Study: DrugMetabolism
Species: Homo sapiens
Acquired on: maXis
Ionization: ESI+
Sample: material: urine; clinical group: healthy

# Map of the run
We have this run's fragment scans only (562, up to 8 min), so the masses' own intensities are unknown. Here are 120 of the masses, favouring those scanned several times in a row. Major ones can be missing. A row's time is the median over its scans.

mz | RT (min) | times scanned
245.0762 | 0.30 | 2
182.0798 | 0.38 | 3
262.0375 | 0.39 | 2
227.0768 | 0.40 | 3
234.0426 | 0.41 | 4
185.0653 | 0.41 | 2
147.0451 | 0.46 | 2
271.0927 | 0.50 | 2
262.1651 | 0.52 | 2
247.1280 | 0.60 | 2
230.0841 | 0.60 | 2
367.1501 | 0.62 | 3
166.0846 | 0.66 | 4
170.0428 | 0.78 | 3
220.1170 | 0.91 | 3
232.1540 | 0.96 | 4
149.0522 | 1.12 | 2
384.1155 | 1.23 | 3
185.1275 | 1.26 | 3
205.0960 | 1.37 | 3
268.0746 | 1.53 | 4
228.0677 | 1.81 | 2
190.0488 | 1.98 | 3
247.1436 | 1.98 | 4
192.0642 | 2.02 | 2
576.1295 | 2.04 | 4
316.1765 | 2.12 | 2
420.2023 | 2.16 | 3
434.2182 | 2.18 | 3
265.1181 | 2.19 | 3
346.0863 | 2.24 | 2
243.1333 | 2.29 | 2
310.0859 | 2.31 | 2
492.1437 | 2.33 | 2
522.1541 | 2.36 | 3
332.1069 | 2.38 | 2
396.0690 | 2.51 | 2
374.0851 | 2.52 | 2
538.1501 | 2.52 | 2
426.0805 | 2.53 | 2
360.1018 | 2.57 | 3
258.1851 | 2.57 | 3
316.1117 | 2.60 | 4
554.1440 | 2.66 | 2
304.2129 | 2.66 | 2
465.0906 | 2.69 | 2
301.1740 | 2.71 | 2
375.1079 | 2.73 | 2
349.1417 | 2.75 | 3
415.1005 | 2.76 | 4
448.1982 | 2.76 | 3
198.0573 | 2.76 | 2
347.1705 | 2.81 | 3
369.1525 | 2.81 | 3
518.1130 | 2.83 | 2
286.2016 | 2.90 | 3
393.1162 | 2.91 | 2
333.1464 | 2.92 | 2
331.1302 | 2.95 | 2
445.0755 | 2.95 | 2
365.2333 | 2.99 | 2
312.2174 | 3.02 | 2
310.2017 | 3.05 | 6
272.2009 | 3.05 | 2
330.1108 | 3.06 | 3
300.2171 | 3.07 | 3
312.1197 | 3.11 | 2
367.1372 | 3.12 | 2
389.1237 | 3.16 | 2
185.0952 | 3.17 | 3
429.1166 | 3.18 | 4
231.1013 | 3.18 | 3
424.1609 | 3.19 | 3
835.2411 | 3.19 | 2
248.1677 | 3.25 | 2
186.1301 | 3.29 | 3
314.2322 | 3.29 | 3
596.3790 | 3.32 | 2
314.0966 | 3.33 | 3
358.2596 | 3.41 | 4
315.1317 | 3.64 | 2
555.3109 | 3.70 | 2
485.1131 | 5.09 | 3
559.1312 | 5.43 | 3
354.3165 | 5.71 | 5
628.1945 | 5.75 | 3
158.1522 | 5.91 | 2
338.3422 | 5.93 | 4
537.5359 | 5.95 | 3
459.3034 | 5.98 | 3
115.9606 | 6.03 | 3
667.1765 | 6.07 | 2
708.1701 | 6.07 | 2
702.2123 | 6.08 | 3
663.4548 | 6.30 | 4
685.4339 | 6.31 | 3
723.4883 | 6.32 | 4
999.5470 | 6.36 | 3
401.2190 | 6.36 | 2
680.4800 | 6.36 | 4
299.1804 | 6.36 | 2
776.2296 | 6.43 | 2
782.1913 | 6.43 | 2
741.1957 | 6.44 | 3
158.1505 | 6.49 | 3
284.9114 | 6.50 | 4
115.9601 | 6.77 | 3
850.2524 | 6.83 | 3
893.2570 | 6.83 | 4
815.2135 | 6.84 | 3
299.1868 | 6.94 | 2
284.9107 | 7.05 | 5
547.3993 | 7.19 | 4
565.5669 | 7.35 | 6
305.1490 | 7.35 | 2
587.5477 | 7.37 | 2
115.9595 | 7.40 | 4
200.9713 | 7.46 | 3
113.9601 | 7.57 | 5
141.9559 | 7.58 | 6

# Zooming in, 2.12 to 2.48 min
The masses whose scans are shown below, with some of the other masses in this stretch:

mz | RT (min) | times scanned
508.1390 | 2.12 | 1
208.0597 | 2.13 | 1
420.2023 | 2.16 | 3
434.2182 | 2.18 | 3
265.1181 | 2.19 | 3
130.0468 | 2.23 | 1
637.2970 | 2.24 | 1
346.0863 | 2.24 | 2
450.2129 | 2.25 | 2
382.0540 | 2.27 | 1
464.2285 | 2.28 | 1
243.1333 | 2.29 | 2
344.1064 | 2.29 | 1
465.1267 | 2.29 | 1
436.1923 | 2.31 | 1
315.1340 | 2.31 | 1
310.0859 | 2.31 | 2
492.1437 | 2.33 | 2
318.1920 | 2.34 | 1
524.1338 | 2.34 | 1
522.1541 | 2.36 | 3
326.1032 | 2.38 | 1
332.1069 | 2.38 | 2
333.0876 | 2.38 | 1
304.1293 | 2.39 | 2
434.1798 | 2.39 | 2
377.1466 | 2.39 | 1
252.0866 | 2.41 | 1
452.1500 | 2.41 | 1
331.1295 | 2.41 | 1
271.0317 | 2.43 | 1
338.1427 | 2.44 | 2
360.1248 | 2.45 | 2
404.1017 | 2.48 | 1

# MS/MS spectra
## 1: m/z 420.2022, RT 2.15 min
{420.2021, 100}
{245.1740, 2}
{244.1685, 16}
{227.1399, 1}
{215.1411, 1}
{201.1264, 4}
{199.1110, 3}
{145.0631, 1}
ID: [M+H]+ of C22H29NO7; a weak lead is O=C(O)C1OC(Oc2ccc3c(c2)C24CCCCC2C(C3)NCC4)C(O)C(O)C1O or something close to it. Estimated probability 0.68. Class: Morphinans.
Peak formulas, by exact mass: 420.2021 C22H30NO7+ precursor | 244.1685 C16H22NO+ | 227.1399 C16H19O+ | 201.1264 C14H17O+ | 199.1110 C14H15O+

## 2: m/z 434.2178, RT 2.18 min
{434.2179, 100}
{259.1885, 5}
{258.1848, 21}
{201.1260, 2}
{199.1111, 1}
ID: [M+H]+ of C23H31NO7; a weak lead is dextrorphan O-glucuronide, CN1CCC23CCCCC2C1Cc1ccc(OC2OC(C(=O)O)C(O)C(O)C2O)cc13 or something close to it. Estimated probability 0.68. Class: Morphinans.
Peak formulas, by exact mass: 434.2179 C23H32NO7+ precursor | 258.1848 C17H24NO+ | 201.1260 C14H17O+ | 199.1111 C14H15O+

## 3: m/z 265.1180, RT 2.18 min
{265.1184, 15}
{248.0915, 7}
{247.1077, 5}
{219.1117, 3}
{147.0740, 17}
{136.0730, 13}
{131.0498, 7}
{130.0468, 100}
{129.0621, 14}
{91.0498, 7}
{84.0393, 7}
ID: C13H16N2O4, seen as [M+H]+; assigned to Phenylacetylglutamine, NC(=O)CCC(NC(=O)Cc1ccccc1)C(=O)O. Some main peaks are unassigned, so the spectrum may be mixed.

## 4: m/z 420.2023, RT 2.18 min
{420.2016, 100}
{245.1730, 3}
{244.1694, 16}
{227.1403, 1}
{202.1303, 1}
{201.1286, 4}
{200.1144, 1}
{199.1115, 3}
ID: [M+H]+ of C22H29NO7; a weak lead is O=C(O)C1OC(Oc2ccc3c(c2)C24CCCCC2C(C3)NCC4)C(O)C(O)C1O or something close to it. Estimated probability 0.68.
Peak formulas, by exact mass: 420.2016 C22H30NO7+ precursor | 244.1694 C16H22NO+ | 227.1403 C16H19O+ | 201.1286 C14H17O+ | 199.1115 C14H15O+

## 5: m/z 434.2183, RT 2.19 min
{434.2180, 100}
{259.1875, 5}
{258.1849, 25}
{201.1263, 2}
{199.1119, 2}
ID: [M+H]+ of C23H31NO7; a weak lead is dextrorphan O-glucuronide, CN1CCC23CCCCC2C1Cc1ccc(OC2OC(C(=O)O)C(O)C(O)C2O)cc13 or something close to it. Estimated probability 0.68. Class: Morphinans.
Peak formulas, by exact mass: 434.2180 C23H32NO7+ precursor | 258.1849 C17H24NO+ | 201.1263 C14H17O+ | 199.1119 C14H15O+

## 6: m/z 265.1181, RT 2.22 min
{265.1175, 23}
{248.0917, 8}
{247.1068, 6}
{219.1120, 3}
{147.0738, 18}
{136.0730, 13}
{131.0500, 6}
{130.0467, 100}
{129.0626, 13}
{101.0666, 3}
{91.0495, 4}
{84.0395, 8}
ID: Composition C13H17N2O4+; not identified further. A better scan would help confirm this. Some main peaks are unassigned, so the spectrum may be mixed.

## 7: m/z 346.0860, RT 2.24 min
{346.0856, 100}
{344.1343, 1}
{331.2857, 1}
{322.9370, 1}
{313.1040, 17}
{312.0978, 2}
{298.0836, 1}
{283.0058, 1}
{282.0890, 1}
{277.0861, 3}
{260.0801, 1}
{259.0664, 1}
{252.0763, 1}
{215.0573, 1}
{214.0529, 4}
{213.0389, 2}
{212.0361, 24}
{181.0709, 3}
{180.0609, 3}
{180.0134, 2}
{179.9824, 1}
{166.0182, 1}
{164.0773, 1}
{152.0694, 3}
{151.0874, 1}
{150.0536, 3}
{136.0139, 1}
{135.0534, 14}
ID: C16H16N3O4S+; most likely C16H15N3O4S as [M+H]+. No structure assigned. Estimated probability 0.93.
Peak formulas, by exact mass: 346.0856 C16H16N3O4S+ precursor | 312.0978 C16H14N3O4+ | 260.0801 C16H10N3O+ | 214.0529 C9H12NO3S+ | 212.0361 C9H10NO3S+ | 152.0694 C8H10NO2+ | 151.0874 C8H11N2O+ | 150.0536 C8H8NO2+ | 135.0534 C7H7N2O+
Structure candidates for C16H15N3O4S [M+H]+, most likely first: COc1c(C(=O)O)cnc(CSc2nc3ccc(O)cc3[nH]2)c1C (in silico), p=19% | something else, p=81%

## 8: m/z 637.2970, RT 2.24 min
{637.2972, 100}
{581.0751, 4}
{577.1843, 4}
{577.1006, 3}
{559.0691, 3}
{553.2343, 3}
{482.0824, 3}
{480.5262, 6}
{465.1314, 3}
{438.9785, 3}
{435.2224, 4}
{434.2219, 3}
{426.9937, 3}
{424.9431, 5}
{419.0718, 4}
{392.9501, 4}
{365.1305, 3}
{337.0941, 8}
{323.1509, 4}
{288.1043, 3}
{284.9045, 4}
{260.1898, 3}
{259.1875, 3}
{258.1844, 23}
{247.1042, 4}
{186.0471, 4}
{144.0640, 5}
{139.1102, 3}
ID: C31H45N2O12+; most likely C31H44N2O12 as [M+H]+. No structure assigned. A better scan would help confirm this. Estimated probability 0.92.
Peak formulas, by exact mass: 637.2972 C31H45N2O12+ precursor | 553.2343 C26H37N2O11+ | 435.2224 C20H35O10+ | 434.2219 C16H36NO12+ | 365.1305 C17H21N2O7+ | 337.0941 C22H13N2O2+ | 258.1844 C17H24NO+ | 144.0640 C6H10NO3+ | 139.1102 C9H15O+

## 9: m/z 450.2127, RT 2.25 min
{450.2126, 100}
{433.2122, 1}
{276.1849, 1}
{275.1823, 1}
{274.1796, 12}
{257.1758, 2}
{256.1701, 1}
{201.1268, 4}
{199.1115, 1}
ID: C23H32NO8+; most likely C23H31NO8 as [M+H]+. No structure assigned. Estimated probability 0.83.
Peak formulas, by exact mass: 450.2126 C23H32NO8+ precursor | 274.1796 C17H24NO2+ | 256.1701 C17H22NO+ | 201.1268 C14H17O+ | 199.1115 C14H15O+
Structure candidates for C23H31NO8 [M+H]+, most likely first: C[N+]1([O-])CCC23CCCCC2C1Cc1ccc(OC2OC(C(=O)O)C(O)C(O)C2O)cc13 (in silico), p=11% | CN1CCC23CCCCC2C1C(O)c1ccc(OC2OC(C(=O)O)C(O)C(O)C2O)cc13, p=11% | something else, p=78%

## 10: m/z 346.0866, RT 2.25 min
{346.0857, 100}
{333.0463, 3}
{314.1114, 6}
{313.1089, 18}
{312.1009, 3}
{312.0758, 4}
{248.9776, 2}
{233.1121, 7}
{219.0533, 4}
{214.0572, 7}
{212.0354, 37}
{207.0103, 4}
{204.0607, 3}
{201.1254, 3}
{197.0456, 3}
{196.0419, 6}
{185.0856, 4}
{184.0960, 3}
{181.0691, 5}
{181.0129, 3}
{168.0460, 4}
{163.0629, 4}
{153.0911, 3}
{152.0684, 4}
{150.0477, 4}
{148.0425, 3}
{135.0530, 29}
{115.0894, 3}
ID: C16H16N3O4S+; most likely C16H15N3O4S as [M+H]+. No structure assigned. Estimated probability 0.92. Class: Benzimidazoles. A better scan would help confirm this.
Peak formulas, by exact mass: 346.0857 C16H16N3O4S+ precursor | 207.0103 C10H7O3S+ | 196.0419 C9H10NO2S+ | 181.0691 C10H13OS+ | 168.0460 C8H10NOS+ | 152.0684 C8H10NO2+ | 148.0425 C5H10NO2S+ | 135.0530 C7H7N2O+
Structure candidates for C16H15N3O4S [M+H]+, most likely first: COc1c(C(=O)O)cnc(CSc2nc3ccc(O)cc3[nH]2)c1C (in silico), p=17% | something else, p=83%

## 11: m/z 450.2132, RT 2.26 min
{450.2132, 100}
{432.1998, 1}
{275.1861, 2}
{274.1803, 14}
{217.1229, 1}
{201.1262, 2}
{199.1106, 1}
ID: C23H32NO8+; most likely C23H31NO8 as [M+H]+. No structure assigned. Estimated probability 0.83.
Peak formulas, by exact mass: 450.2132 C23H32NO8+ precursor | 432.1998 C23H30NO7+ | 274.1803 C17H24NO2+ | 217.1229 C14H17O2+ | 201.1262 C14H17O+ | 199.1106 C14H15O+
Structure candidates for C23H31NO8 [M+H]+, most likely first: C[N+]1([O-])CCC23CCCCC2C1Cc1ccc(OC2OC(C(=O)O)C(O)C(O)C2O)cc13 (in silico), p=11% | CN1CCC23CCCCC2C1C(O)c1ccc(OC2OC(C(=O)O)C(O)C(O)C2O)cc13, p=11% | something else, p=78%

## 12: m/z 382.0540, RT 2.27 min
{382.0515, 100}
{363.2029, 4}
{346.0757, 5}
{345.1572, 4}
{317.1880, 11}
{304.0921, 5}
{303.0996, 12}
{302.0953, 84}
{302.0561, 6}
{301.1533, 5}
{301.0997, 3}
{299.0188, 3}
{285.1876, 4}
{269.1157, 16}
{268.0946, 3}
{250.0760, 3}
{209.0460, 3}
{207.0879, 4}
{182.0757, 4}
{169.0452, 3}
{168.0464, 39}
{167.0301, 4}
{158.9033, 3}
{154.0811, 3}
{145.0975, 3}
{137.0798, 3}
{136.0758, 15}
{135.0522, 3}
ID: C15H16N3O5S2+; most likely C15H15N3O5S2 as [M+H]+. No structure assigned. Estimated probability 0.79.
Peak formulas, by exact mass: 382.0515 C15H16N3O5S2+ precursor | 304.0921 C14H14N3O5+ | 302.0953 C15H16N3O2S+ | 302.0561 C14H12N3O3S+ | 168.0464 C8H10NOS+ | 136.0758 C8H10NO+
Structure candidates for C15H15N3O5S2 [M+H]+, most likely first: COc1ccnc(CSc2nc3c(OS(=O)(=O)O)cccc3[nH]2)c1C (in silico), p=15% | COc1ccnc(CSc2nc3ccc(OS(=O)(=O)O)cc3[nH]2)c1C (in silico), p=4% | something else, p=81%

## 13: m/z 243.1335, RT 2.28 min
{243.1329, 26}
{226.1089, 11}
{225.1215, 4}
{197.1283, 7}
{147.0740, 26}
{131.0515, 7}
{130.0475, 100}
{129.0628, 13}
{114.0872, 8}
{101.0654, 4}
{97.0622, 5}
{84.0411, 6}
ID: C11H19N2O4+; most likely C11H18N2O4 as [M+H]+. No structure assigned. Some main peaks are unassigned, so the spectrum may be mixed.

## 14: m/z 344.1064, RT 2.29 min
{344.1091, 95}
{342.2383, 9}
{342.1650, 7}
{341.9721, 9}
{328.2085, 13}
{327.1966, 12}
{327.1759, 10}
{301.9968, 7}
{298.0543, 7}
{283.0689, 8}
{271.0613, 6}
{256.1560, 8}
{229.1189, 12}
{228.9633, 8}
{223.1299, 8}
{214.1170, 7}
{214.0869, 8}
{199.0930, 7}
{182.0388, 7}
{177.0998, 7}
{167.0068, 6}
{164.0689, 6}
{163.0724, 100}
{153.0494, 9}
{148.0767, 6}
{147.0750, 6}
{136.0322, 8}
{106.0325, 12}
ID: Candidate ion formulas, none certain: C15H17F3N3OS+, score 0.68. If right, neutral C15H16F3N3OS, [M+H]+. Assuming C15H17F3N3OS+: fragments: 283.0689 C13H13F2N2OS+, 229.1189 C13H16F3+, 223.1299 C14H17F2+, 177.0998 C10H13N2O+, 164.0689 C7H9F3N+, 163.0724 C8H10F3+, 106.0325 C3H8NOS+.

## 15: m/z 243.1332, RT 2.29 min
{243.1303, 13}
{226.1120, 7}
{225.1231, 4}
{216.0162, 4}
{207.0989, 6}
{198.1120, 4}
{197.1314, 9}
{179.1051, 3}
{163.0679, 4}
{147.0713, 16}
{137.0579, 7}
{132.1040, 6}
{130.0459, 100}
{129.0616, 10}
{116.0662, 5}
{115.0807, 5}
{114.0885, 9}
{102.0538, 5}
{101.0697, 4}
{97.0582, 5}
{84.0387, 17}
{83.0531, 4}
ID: C11H19N2O4+; most likely C11H18N2O4 as [M+H]+. No structure assigned. Some main peaks are unassigned, so the spectrum may be mixed.

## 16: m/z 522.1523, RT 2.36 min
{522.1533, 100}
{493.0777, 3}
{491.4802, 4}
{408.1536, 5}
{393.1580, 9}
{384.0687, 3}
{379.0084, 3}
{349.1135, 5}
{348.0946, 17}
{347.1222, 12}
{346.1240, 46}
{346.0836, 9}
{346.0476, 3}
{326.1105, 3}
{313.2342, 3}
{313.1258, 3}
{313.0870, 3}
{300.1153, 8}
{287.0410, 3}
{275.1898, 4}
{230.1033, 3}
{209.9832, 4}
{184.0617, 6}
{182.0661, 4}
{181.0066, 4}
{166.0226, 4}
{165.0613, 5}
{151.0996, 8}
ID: C23H28N3O9S+; most likely C23H27N3O9S as [M+H]+. No structure assigned. A better scan would help confirm this. Estimated probability 0.70.
Peak formulas, by exact mass: 522.1533 C23H28N3O9S+ precursor | 384.0687 C19H14NO8+ | 379.0084 C16H11O9S+ | 346.0476 C15H12N3O5S+ | 326.1105 C17H16N3O4+ | 184.0617 C5H14NO4S+ | 182.0661 C5H12NO6+ | 166.0226 C6H4N3O3+

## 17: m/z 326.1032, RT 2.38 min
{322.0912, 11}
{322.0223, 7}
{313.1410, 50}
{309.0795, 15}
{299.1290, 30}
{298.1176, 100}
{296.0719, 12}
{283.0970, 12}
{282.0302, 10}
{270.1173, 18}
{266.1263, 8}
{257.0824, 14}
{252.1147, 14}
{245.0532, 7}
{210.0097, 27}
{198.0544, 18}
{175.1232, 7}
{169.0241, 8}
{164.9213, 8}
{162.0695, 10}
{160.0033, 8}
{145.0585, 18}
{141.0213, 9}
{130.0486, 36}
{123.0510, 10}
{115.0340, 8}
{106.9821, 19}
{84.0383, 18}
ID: Precursor loses HNCO to 283.0970. Low-mass fragments fit 145.0585 C5H9N2O3+.

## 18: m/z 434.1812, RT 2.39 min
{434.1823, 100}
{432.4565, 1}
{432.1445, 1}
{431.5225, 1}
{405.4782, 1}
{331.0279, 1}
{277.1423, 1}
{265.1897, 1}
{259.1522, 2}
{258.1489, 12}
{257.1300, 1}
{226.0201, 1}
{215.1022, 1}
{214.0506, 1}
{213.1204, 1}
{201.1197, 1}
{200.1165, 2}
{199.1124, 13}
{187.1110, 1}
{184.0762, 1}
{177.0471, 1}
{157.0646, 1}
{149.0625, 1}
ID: Precursor loses C6H8O6 to 258.1489.

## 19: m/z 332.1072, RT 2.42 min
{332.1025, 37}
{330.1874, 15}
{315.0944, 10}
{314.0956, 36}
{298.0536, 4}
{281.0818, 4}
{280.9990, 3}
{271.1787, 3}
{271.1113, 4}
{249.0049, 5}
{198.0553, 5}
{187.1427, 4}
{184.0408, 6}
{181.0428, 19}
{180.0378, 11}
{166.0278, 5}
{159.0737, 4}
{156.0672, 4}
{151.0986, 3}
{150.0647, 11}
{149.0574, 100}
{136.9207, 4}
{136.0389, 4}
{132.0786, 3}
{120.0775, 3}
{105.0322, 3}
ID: Tentatively COc1c(C)cnc(CS(=O)c2nc3ccc(O)cc3[nH]2)c1C (C16H17N3O3S, [M+H]+). A better scan would help confirm this. Estimated probability 0.63.
Peak formulas, by exact mass: 332.1025 C16H18N3O3S+ precursor | 314.0956 C16H16N3O2S+ | 198.0553 C12H8NO2+ | 184.0408 C8H10NO2S+ | 181.0428 C8H9N2OS+ | 180.0378 C7H6N3O3+ | 150.0647 C7H8N3O+ | 136.0389 C7H6NO2+
Structure candidates for C16H17N3O3S [M+H]+, most likely first: COc1c(C)cnc(CS(=O)c2nc3ccc(O)cc3[nH]2)c1C, p=63% | something else, p=37%

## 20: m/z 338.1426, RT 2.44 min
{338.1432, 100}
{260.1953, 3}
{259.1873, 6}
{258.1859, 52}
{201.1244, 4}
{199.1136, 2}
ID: C17H24NO4S+; most likely C17H23NO4S as [M+H]+. No structure assigned. Estimated probability 0.95.
Peak formulas, by exact mass: 338.1432 C17H24NO4S+ precursor | 258.1859 C17H24NO+ | 201.1244 C14H17O+
Structure candidates for C17H23NO4S [M+H]+, most likely first: CN1CCC23CCCCC2C1Cc1ccc(OS(=O)(=O)O)cc13 (in silico), p=15% | something else, p=85%

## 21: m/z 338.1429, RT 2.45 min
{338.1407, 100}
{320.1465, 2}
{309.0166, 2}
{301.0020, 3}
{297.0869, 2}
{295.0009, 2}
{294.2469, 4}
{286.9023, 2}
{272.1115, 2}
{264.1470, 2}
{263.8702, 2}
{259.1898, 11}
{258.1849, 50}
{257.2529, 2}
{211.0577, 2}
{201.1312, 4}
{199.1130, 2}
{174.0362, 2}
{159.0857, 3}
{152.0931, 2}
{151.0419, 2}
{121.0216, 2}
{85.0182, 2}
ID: C17H24NO4S+; most likely C17H23NO4S as [M+H]+. No structure assigned. A better scan would help confirm this. Estimated probability 0.90.
Peak formulas, by exact mass: 338.1407 C17H24NO4S+ precursor | 258.1849 C17H24NO+ | 211.0577 C14H11S+ | 201.1312 C11H21OS+
Structure candidates for C17H23NO4S [M+H]+, most likely first: CN1CCC23CCCCC2C1Cc1ccc(OS(=O)(=O)O)cc13 (in silico), p=13% | something else, p=87%

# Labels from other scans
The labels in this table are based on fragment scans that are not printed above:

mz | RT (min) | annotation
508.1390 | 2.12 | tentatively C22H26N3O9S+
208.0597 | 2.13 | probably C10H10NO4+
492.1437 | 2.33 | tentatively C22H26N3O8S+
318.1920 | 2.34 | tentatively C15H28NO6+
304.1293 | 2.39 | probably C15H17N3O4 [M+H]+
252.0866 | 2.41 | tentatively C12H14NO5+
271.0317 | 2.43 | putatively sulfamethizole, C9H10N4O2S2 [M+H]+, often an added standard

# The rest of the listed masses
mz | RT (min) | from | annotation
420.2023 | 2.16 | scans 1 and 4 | tentatively O=C(O)C1OC(Oc2ccc3c(c2)C24CCCCC2C(C3)NCC4)C(O)C(O)C1O or an isomer, C22H29NO7 [M+H]+
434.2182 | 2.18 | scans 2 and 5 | tentatively dextrorphan O-glucuronide or an isomer, C23H31NO7 [M+H]+
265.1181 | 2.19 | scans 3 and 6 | likely Phenylacetylglutamine, C13H16N2O4 [M+H]+ (the spectrum may be mixed)
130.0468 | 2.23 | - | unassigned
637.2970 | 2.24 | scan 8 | probably C31H44N2O12 [M+H]+
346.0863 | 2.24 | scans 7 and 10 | probably C16H15N3O4S [M+H]+
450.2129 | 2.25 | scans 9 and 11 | probably C23H31NO8 [M+H]+
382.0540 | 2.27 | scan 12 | probably C15H15N3O5S2 [M+H]+
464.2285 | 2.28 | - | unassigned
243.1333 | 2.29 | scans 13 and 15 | probably C11H18N2O4 [M+H]+ (the spectrum may be mixed)
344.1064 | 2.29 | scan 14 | unassigned
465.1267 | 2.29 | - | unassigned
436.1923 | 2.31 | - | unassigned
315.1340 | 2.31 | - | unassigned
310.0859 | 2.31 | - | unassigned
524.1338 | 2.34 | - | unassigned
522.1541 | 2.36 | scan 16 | probably C23H27N3O9S [M+H]+
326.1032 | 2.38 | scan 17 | unassigned
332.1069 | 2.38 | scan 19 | tentatively COc1c(C)cnc(CS(=O)c2nc3ccc(O)cc3[nH]2)c1C, C16H17N3O3S [M+H]+
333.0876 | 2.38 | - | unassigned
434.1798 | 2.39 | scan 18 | unassigned
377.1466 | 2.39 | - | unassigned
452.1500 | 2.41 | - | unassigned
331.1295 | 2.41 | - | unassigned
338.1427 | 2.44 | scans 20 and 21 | probably C17H23NO4S [M+H]+
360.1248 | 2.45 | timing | probably [M+Na]+ of the molecule that gives 338.1427 (C17H23NO4S)
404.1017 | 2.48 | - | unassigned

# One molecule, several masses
- At 2.44 min, 2 masses probably come from one molecule, C17H23NO4S: 338.1427 [M+H]+ and 360.1248 [M+Na]+.